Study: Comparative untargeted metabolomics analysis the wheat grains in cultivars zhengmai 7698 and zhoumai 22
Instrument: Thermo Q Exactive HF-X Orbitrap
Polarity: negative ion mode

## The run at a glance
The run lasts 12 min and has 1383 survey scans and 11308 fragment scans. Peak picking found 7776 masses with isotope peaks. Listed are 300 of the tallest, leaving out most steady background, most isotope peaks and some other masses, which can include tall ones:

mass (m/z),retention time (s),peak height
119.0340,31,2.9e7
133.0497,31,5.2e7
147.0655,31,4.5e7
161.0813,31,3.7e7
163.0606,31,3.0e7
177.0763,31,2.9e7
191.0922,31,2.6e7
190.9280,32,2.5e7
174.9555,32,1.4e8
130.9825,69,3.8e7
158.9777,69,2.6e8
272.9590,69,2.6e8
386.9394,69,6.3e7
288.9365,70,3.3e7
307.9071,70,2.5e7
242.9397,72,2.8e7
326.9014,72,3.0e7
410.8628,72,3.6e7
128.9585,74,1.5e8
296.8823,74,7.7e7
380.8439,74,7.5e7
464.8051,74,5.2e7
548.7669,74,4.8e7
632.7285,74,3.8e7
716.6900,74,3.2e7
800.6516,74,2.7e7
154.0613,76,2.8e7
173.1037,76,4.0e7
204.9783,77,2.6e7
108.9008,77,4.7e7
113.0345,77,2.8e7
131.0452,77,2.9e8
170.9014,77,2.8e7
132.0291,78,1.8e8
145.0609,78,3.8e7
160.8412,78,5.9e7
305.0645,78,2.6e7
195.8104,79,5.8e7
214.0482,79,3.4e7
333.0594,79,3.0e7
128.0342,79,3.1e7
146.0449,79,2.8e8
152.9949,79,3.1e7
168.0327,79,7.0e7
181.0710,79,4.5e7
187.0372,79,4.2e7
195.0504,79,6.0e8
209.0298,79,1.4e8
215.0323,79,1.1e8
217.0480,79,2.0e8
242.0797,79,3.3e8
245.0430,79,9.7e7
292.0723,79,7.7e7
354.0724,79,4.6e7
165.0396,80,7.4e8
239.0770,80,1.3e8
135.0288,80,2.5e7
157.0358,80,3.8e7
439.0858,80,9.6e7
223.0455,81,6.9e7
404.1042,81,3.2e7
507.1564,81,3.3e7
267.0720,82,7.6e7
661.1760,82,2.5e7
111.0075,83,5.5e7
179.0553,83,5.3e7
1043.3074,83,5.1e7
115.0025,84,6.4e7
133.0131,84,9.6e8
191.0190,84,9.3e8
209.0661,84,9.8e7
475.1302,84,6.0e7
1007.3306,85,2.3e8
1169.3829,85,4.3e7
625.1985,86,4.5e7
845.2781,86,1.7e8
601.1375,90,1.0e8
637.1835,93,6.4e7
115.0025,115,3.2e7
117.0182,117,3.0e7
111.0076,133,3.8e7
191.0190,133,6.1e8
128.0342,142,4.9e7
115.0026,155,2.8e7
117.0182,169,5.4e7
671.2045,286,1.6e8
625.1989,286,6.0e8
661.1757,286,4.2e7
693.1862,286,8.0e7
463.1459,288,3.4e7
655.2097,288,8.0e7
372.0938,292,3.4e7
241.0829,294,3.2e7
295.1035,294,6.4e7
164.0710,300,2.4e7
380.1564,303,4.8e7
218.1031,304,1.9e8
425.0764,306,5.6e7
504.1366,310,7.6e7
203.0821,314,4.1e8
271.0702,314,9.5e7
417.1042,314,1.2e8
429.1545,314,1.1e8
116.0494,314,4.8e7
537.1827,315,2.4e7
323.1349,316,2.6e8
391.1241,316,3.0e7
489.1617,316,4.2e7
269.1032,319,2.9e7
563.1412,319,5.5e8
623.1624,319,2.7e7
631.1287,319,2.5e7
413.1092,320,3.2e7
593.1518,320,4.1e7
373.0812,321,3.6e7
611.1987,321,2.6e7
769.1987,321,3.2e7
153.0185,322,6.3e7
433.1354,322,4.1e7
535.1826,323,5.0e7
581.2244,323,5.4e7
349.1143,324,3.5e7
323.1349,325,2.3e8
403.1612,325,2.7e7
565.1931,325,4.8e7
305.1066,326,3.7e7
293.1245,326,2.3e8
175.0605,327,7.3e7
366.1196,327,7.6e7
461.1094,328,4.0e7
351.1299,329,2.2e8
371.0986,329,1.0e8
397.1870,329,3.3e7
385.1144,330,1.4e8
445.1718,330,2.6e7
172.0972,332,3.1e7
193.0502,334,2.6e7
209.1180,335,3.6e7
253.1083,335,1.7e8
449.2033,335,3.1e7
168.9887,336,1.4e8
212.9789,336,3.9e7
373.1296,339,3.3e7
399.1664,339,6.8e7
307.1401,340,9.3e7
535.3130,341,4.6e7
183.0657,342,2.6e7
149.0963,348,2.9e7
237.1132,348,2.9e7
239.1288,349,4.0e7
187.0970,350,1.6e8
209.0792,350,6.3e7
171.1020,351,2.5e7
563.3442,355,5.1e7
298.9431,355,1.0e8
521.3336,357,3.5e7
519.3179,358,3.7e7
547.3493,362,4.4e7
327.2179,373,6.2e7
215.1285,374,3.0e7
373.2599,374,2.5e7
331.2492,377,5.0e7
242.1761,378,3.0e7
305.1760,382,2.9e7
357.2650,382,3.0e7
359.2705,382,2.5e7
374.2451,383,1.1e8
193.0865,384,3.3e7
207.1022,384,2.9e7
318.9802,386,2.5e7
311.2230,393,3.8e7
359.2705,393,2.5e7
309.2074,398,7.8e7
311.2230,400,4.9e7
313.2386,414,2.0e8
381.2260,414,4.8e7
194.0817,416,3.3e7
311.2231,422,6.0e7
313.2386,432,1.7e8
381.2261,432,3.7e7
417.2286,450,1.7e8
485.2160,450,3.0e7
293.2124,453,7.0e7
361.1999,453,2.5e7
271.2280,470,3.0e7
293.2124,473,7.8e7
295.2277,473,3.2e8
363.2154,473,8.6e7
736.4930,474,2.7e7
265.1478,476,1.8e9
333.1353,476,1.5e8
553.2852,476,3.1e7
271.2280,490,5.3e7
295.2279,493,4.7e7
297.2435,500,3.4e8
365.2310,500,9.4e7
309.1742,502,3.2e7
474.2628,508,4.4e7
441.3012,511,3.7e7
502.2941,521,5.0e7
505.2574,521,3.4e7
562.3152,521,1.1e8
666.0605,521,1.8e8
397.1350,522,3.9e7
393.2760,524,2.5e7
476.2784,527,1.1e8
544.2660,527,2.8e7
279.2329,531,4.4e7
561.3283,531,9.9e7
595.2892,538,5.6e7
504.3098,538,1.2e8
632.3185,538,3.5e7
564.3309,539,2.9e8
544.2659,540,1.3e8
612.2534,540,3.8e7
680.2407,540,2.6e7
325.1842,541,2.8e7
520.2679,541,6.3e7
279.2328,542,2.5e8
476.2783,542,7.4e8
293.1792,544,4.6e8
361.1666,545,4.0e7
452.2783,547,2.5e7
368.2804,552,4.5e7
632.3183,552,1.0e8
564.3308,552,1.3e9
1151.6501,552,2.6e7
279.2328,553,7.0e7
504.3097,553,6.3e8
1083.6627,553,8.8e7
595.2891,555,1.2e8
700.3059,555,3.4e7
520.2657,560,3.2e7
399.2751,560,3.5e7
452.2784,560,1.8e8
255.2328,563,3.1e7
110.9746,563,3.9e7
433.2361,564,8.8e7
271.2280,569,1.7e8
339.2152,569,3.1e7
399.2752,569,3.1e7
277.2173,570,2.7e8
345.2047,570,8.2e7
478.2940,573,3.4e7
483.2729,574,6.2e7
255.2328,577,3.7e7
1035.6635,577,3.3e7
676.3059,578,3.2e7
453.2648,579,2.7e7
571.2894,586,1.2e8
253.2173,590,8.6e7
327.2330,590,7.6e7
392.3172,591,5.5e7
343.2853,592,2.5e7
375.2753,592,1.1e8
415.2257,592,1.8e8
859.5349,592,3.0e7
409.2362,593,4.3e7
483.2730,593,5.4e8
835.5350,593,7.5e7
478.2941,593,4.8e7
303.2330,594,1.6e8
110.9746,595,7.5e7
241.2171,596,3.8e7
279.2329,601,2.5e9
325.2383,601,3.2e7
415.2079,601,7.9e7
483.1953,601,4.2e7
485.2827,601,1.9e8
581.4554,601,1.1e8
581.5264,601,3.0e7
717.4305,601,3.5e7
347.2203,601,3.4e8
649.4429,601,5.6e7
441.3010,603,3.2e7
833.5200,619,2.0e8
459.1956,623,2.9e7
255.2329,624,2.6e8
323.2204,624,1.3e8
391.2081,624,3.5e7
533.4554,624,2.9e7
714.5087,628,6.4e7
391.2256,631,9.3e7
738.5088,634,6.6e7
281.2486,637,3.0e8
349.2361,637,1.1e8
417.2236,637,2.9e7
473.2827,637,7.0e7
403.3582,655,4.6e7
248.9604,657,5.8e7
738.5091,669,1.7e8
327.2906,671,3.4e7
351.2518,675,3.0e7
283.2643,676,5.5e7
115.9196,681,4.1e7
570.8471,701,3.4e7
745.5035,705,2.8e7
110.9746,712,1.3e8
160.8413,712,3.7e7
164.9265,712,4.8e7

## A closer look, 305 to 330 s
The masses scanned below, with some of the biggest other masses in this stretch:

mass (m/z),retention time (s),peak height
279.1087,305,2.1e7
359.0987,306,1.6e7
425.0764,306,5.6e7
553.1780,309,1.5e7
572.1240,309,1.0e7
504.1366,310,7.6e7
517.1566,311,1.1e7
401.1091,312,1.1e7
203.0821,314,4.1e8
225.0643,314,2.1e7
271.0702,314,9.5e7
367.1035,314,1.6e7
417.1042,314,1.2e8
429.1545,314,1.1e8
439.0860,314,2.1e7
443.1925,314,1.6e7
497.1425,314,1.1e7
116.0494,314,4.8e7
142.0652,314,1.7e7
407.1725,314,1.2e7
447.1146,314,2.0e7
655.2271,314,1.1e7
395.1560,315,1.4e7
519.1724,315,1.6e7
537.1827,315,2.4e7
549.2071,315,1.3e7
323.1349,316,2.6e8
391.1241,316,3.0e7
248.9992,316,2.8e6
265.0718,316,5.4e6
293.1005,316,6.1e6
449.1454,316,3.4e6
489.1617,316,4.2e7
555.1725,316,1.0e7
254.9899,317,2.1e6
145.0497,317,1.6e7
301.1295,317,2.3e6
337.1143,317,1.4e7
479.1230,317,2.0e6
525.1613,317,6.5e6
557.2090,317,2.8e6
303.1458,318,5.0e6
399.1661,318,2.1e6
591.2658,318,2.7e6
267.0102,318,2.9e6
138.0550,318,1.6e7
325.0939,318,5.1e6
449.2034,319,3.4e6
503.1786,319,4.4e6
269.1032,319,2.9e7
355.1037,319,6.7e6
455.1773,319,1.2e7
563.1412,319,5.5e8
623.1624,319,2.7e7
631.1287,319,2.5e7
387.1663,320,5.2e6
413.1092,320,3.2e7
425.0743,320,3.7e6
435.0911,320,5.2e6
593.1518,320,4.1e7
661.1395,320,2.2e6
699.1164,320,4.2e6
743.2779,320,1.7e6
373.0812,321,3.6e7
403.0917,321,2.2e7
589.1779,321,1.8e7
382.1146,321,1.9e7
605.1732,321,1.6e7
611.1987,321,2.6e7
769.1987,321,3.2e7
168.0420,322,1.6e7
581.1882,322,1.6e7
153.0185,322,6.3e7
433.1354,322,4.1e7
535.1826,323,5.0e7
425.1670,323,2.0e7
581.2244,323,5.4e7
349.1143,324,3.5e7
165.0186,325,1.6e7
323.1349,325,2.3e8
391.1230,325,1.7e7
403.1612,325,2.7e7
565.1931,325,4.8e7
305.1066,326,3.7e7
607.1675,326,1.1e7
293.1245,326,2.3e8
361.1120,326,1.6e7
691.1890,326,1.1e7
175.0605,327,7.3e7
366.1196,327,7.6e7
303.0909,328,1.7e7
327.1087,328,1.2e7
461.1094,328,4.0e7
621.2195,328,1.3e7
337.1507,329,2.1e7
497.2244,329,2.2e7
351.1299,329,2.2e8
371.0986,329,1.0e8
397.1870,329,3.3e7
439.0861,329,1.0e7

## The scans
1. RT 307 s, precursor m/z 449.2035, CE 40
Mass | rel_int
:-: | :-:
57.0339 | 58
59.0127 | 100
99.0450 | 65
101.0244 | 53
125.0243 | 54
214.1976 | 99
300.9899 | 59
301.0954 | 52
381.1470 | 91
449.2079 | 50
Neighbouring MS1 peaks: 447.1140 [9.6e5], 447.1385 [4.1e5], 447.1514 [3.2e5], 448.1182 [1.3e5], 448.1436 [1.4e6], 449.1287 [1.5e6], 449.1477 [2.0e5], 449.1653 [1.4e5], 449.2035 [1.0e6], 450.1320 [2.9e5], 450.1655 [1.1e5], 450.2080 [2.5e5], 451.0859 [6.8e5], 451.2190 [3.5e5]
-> No confident match or formula. The spectrum may be mixed.

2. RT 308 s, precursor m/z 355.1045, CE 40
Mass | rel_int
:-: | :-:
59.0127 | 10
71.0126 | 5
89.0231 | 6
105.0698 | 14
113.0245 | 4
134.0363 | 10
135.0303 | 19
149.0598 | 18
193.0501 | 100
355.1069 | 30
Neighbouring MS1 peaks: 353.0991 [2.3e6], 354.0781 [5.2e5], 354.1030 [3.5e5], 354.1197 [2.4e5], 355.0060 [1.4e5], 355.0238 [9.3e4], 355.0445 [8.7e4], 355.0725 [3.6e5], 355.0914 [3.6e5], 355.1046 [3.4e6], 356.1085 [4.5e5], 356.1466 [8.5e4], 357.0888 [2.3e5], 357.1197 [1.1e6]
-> Tentative composition C16H19O9-. Estimated probability 0.67.
Ranked candidates for C16H20O9 [M-H]-: 4% 1-O-2'-Hydroxy-4'-methoxycinnamoyl-b-glucose, COc1ccc(C=CC(=O)OC2OC(CO)C(O)C(O)C2O)c(O)c1; 3% Feruloyl Hexoside, COc1cc(C=CC(=O)OC2OC(CO)C(O)C(O)C2O)ccc1O; 3% COc1ccc(C=CC(=O)O)c(OC2OC(CO)C(O)C(O)C2O)c1; 90% other
Assigned peaks: 59.0127 = C2H3O2-; 71.0126 = C3H3O2-; 89.0231 = C3H5O3-; 105.0698 = C8H9-; 134.0363 = C8H6O2-•; 149.0598 = C9H9O2-; 193.0501 = C10H9O4-

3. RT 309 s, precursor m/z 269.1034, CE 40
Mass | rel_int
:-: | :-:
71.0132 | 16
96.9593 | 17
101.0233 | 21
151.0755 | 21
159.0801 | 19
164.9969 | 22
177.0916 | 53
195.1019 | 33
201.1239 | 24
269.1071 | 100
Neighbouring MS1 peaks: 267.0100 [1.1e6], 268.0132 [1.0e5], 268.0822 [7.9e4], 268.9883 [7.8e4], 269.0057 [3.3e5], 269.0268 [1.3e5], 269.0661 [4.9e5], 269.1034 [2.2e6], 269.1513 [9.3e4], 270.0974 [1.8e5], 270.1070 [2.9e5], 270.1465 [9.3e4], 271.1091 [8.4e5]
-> Neutral losses: C2H2O3 to 195.1019.

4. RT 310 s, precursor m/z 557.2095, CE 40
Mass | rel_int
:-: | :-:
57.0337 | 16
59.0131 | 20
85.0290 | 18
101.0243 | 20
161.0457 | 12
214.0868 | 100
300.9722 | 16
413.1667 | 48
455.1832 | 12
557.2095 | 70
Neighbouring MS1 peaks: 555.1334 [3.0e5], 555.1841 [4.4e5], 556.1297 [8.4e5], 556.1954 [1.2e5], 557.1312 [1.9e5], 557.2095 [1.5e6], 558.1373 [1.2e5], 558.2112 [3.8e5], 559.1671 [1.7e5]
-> Unassigned.

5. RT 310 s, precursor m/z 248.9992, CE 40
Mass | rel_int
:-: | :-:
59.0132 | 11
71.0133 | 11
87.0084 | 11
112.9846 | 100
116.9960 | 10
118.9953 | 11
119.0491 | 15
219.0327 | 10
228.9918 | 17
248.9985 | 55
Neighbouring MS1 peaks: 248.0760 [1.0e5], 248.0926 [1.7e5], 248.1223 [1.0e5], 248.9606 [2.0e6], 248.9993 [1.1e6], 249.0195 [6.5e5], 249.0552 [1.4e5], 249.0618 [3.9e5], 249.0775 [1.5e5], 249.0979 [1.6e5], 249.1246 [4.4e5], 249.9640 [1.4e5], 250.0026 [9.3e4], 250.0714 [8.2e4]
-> No confident match or formula. The spectrum may be mixed.

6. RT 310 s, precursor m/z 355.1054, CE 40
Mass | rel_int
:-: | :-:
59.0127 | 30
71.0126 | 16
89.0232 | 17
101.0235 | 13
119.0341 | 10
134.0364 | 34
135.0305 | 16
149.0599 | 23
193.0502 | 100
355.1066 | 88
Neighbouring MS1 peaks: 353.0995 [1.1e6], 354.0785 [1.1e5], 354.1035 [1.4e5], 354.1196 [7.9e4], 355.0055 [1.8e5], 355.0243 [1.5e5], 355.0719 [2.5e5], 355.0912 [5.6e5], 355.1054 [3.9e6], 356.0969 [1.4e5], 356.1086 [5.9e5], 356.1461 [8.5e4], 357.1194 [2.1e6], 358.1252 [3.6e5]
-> Ranked ion formulas (unconfirmed): C17H15N4O5- 0.16. Neutral losses: C6H10O5 to 193.0502.

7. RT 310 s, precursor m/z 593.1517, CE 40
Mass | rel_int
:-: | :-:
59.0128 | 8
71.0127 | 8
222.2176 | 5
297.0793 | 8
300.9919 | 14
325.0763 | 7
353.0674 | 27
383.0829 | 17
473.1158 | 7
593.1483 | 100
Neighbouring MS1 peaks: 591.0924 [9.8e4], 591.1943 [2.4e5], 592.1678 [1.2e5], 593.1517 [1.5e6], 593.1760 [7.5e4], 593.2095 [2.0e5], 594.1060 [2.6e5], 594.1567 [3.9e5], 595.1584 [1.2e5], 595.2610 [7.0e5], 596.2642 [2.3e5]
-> Ion C27H29O15-, likely [M-H]- of C27H30O15; structure open.

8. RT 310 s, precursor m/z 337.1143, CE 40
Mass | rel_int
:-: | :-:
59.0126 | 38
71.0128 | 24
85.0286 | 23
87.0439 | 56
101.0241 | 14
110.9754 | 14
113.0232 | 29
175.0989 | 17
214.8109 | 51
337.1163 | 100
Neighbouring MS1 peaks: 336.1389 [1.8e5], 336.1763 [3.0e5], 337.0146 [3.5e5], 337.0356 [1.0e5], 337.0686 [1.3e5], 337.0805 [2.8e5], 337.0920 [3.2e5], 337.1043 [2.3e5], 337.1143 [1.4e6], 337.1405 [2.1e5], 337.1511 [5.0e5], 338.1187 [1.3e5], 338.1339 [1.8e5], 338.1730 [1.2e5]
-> Unknown. The spectrum may be mixed.

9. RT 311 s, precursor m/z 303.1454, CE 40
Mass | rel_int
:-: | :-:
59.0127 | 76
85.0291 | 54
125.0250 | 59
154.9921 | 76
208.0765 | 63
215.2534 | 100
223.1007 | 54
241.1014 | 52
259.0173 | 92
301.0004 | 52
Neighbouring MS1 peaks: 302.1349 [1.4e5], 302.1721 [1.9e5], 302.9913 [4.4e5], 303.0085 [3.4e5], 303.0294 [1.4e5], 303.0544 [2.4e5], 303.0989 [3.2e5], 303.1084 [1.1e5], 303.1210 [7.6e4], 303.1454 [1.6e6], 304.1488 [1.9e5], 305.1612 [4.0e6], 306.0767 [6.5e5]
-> Not annotated. The spectrum may be mixed.

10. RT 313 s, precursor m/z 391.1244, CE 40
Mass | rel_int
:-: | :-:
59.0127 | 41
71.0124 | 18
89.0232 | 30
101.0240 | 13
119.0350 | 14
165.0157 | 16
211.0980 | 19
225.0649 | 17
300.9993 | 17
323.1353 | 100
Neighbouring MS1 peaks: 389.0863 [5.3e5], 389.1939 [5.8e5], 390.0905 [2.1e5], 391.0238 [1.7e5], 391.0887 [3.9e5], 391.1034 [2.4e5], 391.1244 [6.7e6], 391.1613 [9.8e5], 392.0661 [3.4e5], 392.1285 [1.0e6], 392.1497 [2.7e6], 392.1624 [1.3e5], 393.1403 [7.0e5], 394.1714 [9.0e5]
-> The ion is C16H23O11-.

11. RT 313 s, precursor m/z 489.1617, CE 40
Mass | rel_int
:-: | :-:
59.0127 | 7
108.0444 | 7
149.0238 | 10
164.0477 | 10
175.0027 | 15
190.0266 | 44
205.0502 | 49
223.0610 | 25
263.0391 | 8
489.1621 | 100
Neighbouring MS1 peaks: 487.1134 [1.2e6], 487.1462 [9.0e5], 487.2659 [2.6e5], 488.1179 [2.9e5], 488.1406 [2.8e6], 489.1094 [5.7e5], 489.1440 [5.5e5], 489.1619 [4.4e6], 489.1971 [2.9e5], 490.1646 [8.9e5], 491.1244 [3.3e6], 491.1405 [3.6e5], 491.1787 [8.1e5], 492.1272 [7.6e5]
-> Not annotated.

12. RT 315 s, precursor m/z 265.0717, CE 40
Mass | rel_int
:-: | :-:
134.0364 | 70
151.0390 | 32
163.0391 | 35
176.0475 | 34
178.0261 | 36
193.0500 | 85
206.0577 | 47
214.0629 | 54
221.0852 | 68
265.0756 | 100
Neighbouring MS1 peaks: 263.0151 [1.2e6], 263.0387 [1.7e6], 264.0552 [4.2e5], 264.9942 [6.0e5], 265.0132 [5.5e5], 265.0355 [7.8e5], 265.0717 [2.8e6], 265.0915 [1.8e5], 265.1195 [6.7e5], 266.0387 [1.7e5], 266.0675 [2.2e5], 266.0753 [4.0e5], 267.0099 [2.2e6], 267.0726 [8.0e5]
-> No confident match or formula.

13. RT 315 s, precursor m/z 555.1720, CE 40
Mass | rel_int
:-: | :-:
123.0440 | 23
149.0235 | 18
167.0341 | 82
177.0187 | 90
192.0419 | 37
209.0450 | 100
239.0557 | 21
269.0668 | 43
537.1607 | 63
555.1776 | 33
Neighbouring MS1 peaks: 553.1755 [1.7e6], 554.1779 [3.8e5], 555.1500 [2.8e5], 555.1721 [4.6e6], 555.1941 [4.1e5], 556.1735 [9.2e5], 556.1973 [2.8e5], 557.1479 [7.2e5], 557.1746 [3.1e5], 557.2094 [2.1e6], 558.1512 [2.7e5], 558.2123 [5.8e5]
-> Ion C25H31O14-, likely [M-H]- of C25H32O14; structure open. Estimated probability 0.91.
Assigned peaks: 123.0440 = C7H7O2-; 149.0235 = C8H5O3-; 167.0341 = C8H7O4-; 177.0187 = C9H5O4-; 192.0419 = C10H8O4-•; 209.0450 = C10H9O5-

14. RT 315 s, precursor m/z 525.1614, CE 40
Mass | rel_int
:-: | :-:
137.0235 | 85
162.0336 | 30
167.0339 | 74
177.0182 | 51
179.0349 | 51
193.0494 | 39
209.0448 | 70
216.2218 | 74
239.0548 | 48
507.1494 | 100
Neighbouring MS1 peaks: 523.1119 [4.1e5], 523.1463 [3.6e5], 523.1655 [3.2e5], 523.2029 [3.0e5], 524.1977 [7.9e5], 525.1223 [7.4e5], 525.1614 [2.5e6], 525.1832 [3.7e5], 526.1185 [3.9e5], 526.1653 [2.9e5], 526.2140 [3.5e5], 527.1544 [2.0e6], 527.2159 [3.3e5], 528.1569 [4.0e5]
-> The ion is C24H29O13-. Estimated probability 0.98.
Assigned peaks: 137.0235 = C7H5O3-; 167.0339 = C8H7O4-; 177.0182 = C9H5O4-; 179.0349 = C9H7O4-; 193.0494 = C10H9O4-; 209.0448 = C10H9O5-; 239.0548 = C11H11O6-; 507.1494 = C24H27O12-

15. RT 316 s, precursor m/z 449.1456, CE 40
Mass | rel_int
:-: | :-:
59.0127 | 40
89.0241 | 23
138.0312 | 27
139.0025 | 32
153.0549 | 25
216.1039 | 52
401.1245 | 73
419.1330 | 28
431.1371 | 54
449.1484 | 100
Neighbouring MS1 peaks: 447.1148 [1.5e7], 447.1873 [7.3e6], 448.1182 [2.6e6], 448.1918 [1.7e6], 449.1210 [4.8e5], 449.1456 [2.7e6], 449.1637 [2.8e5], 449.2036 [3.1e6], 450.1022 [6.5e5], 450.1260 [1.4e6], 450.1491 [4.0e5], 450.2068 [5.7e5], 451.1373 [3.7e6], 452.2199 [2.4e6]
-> Neutral losses: CH2O to 419.1330. The spectrum may be mixed.

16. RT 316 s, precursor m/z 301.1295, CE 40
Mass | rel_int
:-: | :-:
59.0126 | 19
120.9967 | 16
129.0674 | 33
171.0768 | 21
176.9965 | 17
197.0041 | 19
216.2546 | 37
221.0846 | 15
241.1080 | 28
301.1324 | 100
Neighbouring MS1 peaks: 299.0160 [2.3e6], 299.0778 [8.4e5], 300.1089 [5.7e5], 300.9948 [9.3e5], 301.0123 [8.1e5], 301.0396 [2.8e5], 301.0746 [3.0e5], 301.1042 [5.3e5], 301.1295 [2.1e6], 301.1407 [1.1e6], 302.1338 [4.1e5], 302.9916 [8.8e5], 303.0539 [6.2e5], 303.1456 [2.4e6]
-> Neutral losses: C2H4O2 to 241.1080. The spectrum may be mixed.

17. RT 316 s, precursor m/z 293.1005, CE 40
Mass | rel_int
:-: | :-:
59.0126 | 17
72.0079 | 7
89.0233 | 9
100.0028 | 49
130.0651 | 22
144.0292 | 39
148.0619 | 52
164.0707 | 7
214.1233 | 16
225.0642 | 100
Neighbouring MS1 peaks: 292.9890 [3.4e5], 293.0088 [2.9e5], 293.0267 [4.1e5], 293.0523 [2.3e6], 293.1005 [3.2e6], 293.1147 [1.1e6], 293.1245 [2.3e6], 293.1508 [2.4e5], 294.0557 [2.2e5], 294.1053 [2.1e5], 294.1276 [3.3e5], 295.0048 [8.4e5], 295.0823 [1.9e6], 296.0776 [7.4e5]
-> Tentative composition C11H13N6O4-. Estimated probability 0.55. The spectrum may be mixed.
Assigned peaks: 59.0126 = C2H3O2-; 72.0079 = C2H2NO2-; 89.0233 = C3H5O3-; 100.0028 = C3H2NO3-; 144.0292 = C5H6NO4-; 148.0619 = C6H6N5-

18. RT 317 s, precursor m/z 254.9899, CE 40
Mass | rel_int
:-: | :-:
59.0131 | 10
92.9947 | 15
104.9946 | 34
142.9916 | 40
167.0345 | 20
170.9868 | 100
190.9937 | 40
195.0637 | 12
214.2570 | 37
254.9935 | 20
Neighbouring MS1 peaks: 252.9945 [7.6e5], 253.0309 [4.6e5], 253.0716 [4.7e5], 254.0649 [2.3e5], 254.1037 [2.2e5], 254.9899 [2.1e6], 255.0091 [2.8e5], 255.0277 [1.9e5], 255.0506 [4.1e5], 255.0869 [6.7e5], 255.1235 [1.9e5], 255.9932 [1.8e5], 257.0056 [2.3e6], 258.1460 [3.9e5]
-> The ion is C6H2F7O3-. Estimated probability 0.97.
Assigned peaks: 92.9947 = C3F3-; 104.9946 = C4F3-; 142.9916 = C4F5-

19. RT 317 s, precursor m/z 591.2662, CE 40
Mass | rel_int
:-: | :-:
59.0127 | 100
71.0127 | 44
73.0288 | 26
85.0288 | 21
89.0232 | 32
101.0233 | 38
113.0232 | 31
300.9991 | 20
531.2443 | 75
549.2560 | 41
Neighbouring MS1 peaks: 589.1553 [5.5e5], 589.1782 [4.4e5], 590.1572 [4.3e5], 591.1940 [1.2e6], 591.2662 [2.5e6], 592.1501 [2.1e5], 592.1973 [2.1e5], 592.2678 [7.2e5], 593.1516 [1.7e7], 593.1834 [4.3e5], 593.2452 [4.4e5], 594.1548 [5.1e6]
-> The ion is C27H43O14-. Estimated probability 1.00.
Assigned peaks: 59.0127 = C2H3O2-; 71.0127 = C3H3O2-; 73.0288 = C3H5O2-; 85.0288 = C4H5O2-; 89.0232 = C3H5O3-; 101.0233 = C4H5O3-; 113.0232 = C5H5O3-

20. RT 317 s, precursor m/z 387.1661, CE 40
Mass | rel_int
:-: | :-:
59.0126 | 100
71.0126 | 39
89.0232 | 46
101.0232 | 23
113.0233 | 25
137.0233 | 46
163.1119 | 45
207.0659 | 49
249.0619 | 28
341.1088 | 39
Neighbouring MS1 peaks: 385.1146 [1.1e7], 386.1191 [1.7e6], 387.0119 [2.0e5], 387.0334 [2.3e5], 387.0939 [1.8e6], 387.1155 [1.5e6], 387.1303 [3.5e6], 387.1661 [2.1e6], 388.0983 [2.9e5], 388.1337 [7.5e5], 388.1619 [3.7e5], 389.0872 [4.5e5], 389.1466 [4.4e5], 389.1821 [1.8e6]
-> Unknown. The spectrum may be mixed.

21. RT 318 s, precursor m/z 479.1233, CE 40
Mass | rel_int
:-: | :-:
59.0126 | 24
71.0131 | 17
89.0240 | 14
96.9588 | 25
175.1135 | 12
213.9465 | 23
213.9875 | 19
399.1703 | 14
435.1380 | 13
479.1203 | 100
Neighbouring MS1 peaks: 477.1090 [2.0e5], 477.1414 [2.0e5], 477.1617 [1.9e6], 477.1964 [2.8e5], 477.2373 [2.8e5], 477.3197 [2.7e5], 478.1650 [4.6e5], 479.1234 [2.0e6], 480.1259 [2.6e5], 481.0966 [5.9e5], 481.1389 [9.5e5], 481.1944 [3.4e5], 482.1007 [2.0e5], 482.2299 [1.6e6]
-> The ion is C19H27O12S-. A better scan would help confirm this.

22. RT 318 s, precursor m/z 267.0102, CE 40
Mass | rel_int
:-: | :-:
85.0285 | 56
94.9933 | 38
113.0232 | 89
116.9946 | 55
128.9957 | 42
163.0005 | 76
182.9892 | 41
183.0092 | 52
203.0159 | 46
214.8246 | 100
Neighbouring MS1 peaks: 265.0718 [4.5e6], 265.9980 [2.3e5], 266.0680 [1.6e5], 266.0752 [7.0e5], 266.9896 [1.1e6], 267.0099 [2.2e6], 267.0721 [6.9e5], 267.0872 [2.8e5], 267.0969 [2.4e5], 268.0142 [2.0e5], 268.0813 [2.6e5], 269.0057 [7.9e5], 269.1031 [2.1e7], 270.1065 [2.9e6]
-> No confident match or formula. The spectrum may be mixed.

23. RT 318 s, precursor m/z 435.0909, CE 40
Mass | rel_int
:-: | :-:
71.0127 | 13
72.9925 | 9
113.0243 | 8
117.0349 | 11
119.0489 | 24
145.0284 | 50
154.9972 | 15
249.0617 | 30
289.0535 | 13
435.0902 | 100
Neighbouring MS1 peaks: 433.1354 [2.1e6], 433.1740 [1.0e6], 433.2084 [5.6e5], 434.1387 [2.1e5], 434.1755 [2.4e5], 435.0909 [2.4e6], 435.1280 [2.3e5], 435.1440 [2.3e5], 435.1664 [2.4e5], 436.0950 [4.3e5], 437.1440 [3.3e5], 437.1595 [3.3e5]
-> The ion is C18H20NaO11-. Another ion of the same compound would help confirm this. Estimated probability 0.98.
Assigned peaks: 71.0127 = C3H3O2-; 72.9925 = C2HO3-; 113.0243 = C5H5O3-; 119.0489 = C8H7O-; 145.0284 = C9H5O2-; 435.0902 = C18H20NaO11- precursor

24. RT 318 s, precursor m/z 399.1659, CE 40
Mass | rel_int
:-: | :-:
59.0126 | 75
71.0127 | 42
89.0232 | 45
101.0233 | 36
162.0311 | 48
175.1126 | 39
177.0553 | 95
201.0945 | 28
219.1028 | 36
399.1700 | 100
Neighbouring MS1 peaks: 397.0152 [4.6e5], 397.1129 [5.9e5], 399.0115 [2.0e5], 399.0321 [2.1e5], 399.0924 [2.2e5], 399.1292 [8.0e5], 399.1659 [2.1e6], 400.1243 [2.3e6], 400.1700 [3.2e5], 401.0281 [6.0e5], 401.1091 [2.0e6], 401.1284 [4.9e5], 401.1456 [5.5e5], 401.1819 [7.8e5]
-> No annotation.

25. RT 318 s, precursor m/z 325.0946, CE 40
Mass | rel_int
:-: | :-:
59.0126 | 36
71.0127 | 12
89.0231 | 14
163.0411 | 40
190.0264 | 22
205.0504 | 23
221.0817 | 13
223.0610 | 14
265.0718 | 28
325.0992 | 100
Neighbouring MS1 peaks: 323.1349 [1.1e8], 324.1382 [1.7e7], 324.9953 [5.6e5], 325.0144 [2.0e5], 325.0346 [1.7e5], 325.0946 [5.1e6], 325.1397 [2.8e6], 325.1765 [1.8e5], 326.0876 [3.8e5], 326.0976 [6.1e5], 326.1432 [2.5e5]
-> Neutral losses: C2H4O2 to 265.0718, C6H10O5 to 163.0411.

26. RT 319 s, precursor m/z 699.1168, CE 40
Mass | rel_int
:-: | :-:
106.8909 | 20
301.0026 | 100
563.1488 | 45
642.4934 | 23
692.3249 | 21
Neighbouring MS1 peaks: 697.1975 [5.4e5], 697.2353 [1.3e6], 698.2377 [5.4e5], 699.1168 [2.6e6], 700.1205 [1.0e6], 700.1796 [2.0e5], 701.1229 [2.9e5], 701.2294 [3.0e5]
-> Ranked ion formulas (unconfirmed): C25H32O21P- 0.20.

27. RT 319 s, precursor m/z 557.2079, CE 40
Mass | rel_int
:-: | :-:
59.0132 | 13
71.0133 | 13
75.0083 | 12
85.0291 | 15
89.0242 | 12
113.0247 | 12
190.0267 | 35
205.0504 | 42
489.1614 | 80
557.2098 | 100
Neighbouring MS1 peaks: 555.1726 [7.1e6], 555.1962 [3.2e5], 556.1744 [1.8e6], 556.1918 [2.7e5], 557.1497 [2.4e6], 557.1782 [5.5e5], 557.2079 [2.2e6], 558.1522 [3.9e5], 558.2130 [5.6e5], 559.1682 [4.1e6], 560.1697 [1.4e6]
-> Not annotated. The spectrum may be mixed.

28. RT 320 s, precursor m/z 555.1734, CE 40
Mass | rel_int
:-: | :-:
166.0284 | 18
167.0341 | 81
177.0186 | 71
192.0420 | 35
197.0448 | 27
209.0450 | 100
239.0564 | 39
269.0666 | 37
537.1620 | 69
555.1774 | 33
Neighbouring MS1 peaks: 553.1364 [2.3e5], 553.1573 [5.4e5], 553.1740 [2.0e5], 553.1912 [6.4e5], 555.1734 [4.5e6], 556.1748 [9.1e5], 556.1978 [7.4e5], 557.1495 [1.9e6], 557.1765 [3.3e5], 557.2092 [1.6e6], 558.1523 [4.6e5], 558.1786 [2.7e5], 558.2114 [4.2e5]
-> Ion C25H31O14-, likely [M-H]- of C25H32O14; structure open. Estimated probability 0.91.
Assigned peaks: 167.0341 = C8H7O4-; 177.0186 = C9H5O4-; 192.0420 = C10H8O4-•; 197.0448 = C9H9O5-; 209.0450 = C10H9O5-

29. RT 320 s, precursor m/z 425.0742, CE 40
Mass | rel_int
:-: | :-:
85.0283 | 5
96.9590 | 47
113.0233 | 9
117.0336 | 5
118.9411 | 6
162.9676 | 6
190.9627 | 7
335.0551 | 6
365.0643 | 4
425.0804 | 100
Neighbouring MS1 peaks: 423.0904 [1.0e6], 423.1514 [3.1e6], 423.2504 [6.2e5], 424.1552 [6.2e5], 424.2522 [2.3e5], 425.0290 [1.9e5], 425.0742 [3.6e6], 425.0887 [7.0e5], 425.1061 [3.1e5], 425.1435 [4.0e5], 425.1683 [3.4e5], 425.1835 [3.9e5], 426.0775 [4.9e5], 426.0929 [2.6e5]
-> No confident match or formula.

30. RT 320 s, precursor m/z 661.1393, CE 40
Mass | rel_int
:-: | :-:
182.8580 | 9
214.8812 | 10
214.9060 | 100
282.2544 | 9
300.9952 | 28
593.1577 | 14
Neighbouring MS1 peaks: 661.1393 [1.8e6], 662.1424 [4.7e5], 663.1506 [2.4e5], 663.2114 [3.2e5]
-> Comes out with scan 7, and the two masses fit one molecule, C27H30O15, as [M-H]- there and [M-H+HCOONa]- here. So this ion is probably C28H30NaO17-.

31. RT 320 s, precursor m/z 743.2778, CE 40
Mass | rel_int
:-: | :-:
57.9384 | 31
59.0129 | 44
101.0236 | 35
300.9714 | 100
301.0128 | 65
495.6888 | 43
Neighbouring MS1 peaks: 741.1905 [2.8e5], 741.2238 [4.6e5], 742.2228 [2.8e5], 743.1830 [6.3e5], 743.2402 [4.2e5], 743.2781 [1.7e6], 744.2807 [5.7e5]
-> Tentative composition C34H47O18-.

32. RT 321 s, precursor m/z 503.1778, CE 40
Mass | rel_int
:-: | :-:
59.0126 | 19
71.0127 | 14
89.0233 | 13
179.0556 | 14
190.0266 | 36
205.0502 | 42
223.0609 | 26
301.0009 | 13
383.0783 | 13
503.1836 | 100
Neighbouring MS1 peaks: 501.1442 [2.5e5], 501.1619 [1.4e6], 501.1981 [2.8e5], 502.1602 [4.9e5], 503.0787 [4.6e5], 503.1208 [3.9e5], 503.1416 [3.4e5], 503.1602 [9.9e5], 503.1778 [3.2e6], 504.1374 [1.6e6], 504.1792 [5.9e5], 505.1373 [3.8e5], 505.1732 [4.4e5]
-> No annotation.

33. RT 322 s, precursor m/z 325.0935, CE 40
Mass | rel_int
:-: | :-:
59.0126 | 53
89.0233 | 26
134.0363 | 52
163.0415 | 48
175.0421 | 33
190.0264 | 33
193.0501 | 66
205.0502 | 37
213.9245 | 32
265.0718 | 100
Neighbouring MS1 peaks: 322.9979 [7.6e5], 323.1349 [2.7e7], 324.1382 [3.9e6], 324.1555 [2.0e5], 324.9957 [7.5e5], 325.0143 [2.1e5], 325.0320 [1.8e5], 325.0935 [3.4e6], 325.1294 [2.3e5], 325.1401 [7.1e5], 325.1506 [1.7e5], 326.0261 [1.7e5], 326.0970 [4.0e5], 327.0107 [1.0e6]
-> Neutral losses: C2H4O2 to 265.0718, C5H8O4 to 193.0501.

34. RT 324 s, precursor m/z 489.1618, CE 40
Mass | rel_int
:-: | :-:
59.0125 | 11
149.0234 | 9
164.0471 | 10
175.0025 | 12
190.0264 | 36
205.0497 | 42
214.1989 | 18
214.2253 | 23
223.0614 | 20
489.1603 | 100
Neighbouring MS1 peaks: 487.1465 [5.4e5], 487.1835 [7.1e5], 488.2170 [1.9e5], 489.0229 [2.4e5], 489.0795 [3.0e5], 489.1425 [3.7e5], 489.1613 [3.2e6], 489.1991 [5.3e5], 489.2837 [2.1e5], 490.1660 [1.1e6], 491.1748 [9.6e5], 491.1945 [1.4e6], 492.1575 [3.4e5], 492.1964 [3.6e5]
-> The ion is C21H29O13-. Estimated probability 1.00.
Assigned peaks: 59.0125 = C2H3O2-; 149.0234 = C8H5O3-; 164.0471 = C9H8O3-•; 190.0264 = C10H6O4-•; 205.0497 = C11H9O4-; 489.1603 = C21H29O13- precursor

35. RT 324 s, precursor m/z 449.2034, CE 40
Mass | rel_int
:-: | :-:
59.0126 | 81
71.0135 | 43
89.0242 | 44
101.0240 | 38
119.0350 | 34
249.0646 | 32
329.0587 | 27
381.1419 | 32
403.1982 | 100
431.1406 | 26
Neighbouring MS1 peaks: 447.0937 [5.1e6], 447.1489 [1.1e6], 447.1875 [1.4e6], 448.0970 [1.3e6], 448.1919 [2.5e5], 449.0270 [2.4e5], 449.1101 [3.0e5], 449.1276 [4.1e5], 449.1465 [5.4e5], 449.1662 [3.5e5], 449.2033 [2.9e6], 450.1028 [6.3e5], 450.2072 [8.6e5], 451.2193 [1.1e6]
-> Not annotated.

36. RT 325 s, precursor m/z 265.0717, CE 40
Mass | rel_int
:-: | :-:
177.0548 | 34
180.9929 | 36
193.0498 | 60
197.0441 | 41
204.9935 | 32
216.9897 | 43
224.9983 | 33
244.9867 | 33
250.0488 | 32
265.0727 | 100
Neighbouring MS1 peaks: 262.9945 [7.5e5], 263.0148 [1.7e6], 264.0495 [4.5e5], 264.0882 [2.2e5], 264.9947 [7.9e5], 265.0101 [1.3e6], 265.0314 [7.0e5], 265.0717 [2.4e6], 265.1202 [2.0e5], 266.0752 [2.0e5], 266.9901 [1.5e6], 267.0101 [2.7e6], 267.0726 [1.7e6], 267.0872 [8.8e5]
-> Unassigned. The spectrum may be mixed.

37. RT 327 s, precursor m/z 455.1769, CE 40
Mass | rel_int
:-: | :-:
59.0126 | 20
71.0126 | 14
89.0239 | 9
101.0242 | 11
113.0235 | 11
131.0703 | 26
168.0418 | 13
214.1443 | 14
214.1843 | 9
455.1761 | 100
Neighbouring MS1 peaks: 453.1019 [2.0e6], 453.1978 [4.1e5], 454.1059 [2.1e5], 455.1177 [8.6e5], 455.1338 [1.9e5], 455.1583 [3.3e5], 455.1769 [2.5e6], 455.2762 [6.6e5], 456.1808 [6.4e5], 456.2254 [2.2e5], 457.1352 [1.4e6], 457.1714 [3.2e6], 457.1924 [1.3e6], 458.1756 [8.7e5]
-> The ion is C18H31O13-. A better scan would help confirm this. Estimated probability 0.96.
Assigned peaks: 59.0126 = C2H3O2-; 71.0126 = C3H3O2-; 89.0239 = C3H5O3-; 101.0242 = C4H5O3-; 113.0235 = C5H5O3-; 131.0703 = C6H11O3-; 168.0418 = C8H8O4-•; 455.1761 = C18H31O13- precursor

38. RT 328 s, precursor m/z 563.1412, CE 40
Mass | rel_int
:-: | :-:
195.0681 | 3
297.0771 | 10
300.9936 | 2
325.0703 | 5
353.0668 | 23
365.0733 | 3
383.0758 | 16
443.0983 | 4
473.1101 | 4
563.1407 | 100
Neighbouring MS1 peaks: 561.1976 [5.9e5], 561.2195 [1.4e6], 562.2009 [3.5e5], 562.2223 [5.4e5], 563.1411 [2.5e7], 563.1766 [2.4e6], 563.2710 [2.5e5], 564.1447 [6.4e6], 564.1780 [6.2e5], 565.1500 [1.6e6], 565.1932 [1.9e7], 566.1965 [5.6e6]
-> [M-H]-, C26H28O14, c12oc(-c3ccc(O)cc3)cc(=O)c1c(O)c(C1OCC(O)C(O)C1O)c(O)c2C1OC(CO)C(O)C(O)C1O, Isoschaftoside [level 2] Could also be Schaftoside (O=c1cc(-c2ccc(O)cc2)oc2c(C3OCC(O)C(O)C3O)c(O)c(C3OC(CO)C(O)C(O)C3O)c(O)c12).
Assigned peaks: 325.0703 = C18H13O6-; 383.0758 = C20H15O8-; 563.1407 = C26H27O14- precursor

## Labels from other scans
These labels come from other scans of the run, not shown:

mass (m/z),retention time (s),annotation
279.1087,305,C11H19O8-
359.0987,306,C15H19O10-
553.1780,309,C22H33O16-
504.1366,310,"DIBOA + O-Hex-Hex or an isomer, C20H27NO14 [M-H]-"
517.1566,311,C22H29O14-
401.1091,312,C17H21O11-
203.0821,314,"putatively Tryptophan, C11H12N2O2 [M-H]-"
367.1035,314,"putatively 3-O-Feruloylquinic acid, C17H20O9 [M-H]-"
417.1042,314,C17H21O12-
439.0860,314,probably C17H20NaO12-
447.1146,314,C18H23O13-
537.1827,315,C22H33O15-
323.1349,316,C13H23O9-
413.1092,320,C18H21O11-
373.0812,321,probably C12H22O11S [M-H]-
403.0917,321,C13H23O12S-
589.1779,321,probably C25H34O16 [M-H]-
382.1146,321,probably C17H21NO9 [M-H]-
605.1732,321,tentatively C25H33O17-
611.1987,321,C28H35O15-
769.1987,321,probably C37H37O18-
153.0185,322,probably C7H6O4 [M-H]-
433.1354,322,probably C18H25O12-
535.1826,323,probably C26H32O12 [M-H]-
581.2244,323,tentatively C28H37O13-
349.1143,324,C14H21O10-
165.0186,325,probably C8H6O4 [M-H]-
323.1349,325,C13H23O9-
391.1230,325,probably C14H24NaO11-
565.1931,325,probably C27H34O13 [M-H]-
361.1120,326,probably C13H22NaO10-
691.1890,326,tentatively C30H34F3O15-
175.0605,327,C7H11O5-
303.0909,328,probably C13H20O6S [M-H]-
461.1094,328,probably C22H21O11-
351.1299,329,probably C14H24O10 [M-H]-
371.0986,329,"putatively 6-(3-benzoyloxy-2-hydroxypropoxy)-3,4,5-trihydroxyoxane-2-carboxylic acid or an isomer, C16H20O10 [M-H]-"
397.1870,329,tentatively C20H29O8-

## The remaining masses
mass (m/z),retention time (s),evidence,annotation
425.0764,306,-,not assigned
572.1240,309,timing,probably [M-H+HCOONa]- of the molecule that gives 504.1366 (DIBOA + O-Hex-Hex or an isomer)
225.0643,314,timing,probably [M+Na-2H]- of the molecule that gives 203.0821 (putatively Tryptophan)
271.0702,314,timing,probably [M-H+HCOONa]- of the molecule that gives 203.0821 (putatively Tryptophan)
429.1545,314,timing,probably [2M+Na-2H]- of the molecule that gives 203.0821 (putatively Tryptophan)
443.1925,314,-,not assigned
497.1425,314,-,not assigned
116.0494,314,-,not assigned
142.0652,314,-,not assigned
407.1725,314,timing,probably [2M-H]- of the molecule that gives 203.0821 (putatively Tryptophan)
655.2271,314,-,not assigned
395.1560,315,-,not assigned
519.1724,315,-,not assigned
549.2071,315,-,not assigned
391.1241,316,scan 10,probably C16H23O11-
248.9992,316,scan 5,not assigned
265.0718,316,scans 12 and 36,not assigned
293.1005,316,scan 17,tentatively C11H13N6O4- (the spectrum may be mixed)
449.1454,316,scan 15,not assigned
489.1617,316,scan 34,C21H29O13-
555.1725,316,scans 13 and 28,probably C25H32O14 [M-H]-
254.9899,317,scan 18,C6H2F7O3-
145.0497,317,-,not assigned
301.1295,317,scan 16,not assigned
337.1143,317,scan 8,not assigned
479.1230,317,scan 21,probably C19H27O12S-
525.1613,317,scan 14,C24H29O13-
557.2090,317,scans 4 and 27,not assigned
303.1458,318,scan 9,not assigned
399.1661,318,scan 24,not assigned
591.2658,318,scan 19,C27H43O14-
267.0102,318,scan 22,not assigned
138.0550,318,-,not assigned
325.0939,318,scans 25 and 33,not assigned
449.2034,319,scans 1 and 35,not assigned
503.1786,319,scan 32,not assigned
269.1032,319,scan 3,not assigned
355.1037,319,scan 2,tentatively C16H19O9-
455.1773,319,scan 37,probably C18H31O13-
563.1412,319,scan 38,"putatively Isoschaftoside or an isomer, C26H28O14 [M-H]-"
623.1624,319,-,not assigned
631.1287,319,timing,probably [M-H+HCOONa]- of the molecule that gives 563.1412 (putatively Isoschaftoside or an isomer)
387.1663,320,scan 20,not assigned
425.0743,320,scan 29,not assigned
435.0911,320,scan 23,probably C18H20NaO11-
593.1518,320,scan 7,probably C27H30O15 [M-H]-
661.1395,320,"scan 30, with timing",probably [M-H+HCOONa]- of the molecule that gives 593.1518 (C27H30O15)
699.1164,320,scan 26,not assigned
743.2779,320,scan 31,tentatively C34H47O18-
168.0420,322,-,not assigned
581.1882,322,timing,probably [M+HCOO]- of the molecule that gives 535.1826 (C26H32O12)
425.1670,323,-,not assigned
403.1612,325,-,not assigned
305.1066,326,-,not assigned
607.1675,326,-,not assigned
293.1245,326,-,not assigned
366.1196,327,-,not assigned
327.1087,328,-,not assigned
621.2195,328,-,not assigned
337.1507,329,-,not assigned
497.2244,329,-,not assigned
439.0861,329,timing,probably [M-H+HCOONa]- of the molecule that gives 371.0986 (C16H20O10)

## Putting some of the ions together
- At 310 s, 2 masses probably come from one molecule, DIBOA + O-Hex-Hex or an isomer (C20H27NO14): 504.1366 [M-H]- and 572.1240 [M-H+HCOONa]-.
- At 314 s, 5 masses probably come from one molecule, putatively Tryptophan (C11H12N2O2): 203.0821 [M-H]-, 225.0643 [M+Na-2H]-, 271.0702 [M-H+HCOONa]-, 407.1725 [2M-H]- and 429.1545 [2M+Na-2H]-.
- At 319 s, 2 masses probably come from one molecule, putatively Isoschaftoside or an isomer (C26H28O14): 563.1412 [M-H]- and 631.1287 [M-H+HCOONa]-.
- At 320 s, 2 masses probably come from one molecule, C27H30O15: 593.1518 [M-H]- and 661.1395 [M-H+HCOONa]-.
- At 323 s, 2 masses probably come from one molecule, C26H32O12: 535.1826 [M-H]- and 581.1882 [M+HCOO]-.
- At 329 s, 2 masses probably come from one molecule, putatively 6-(3-benzoyloxy-2-hydroxypropoxy)-3,4,5-trihydroxyoxane-2-carboxylic acid or an isomer (C16H20O10): 371.0986 [M-H]- and 439.0861 [M-H+HCOONa]-.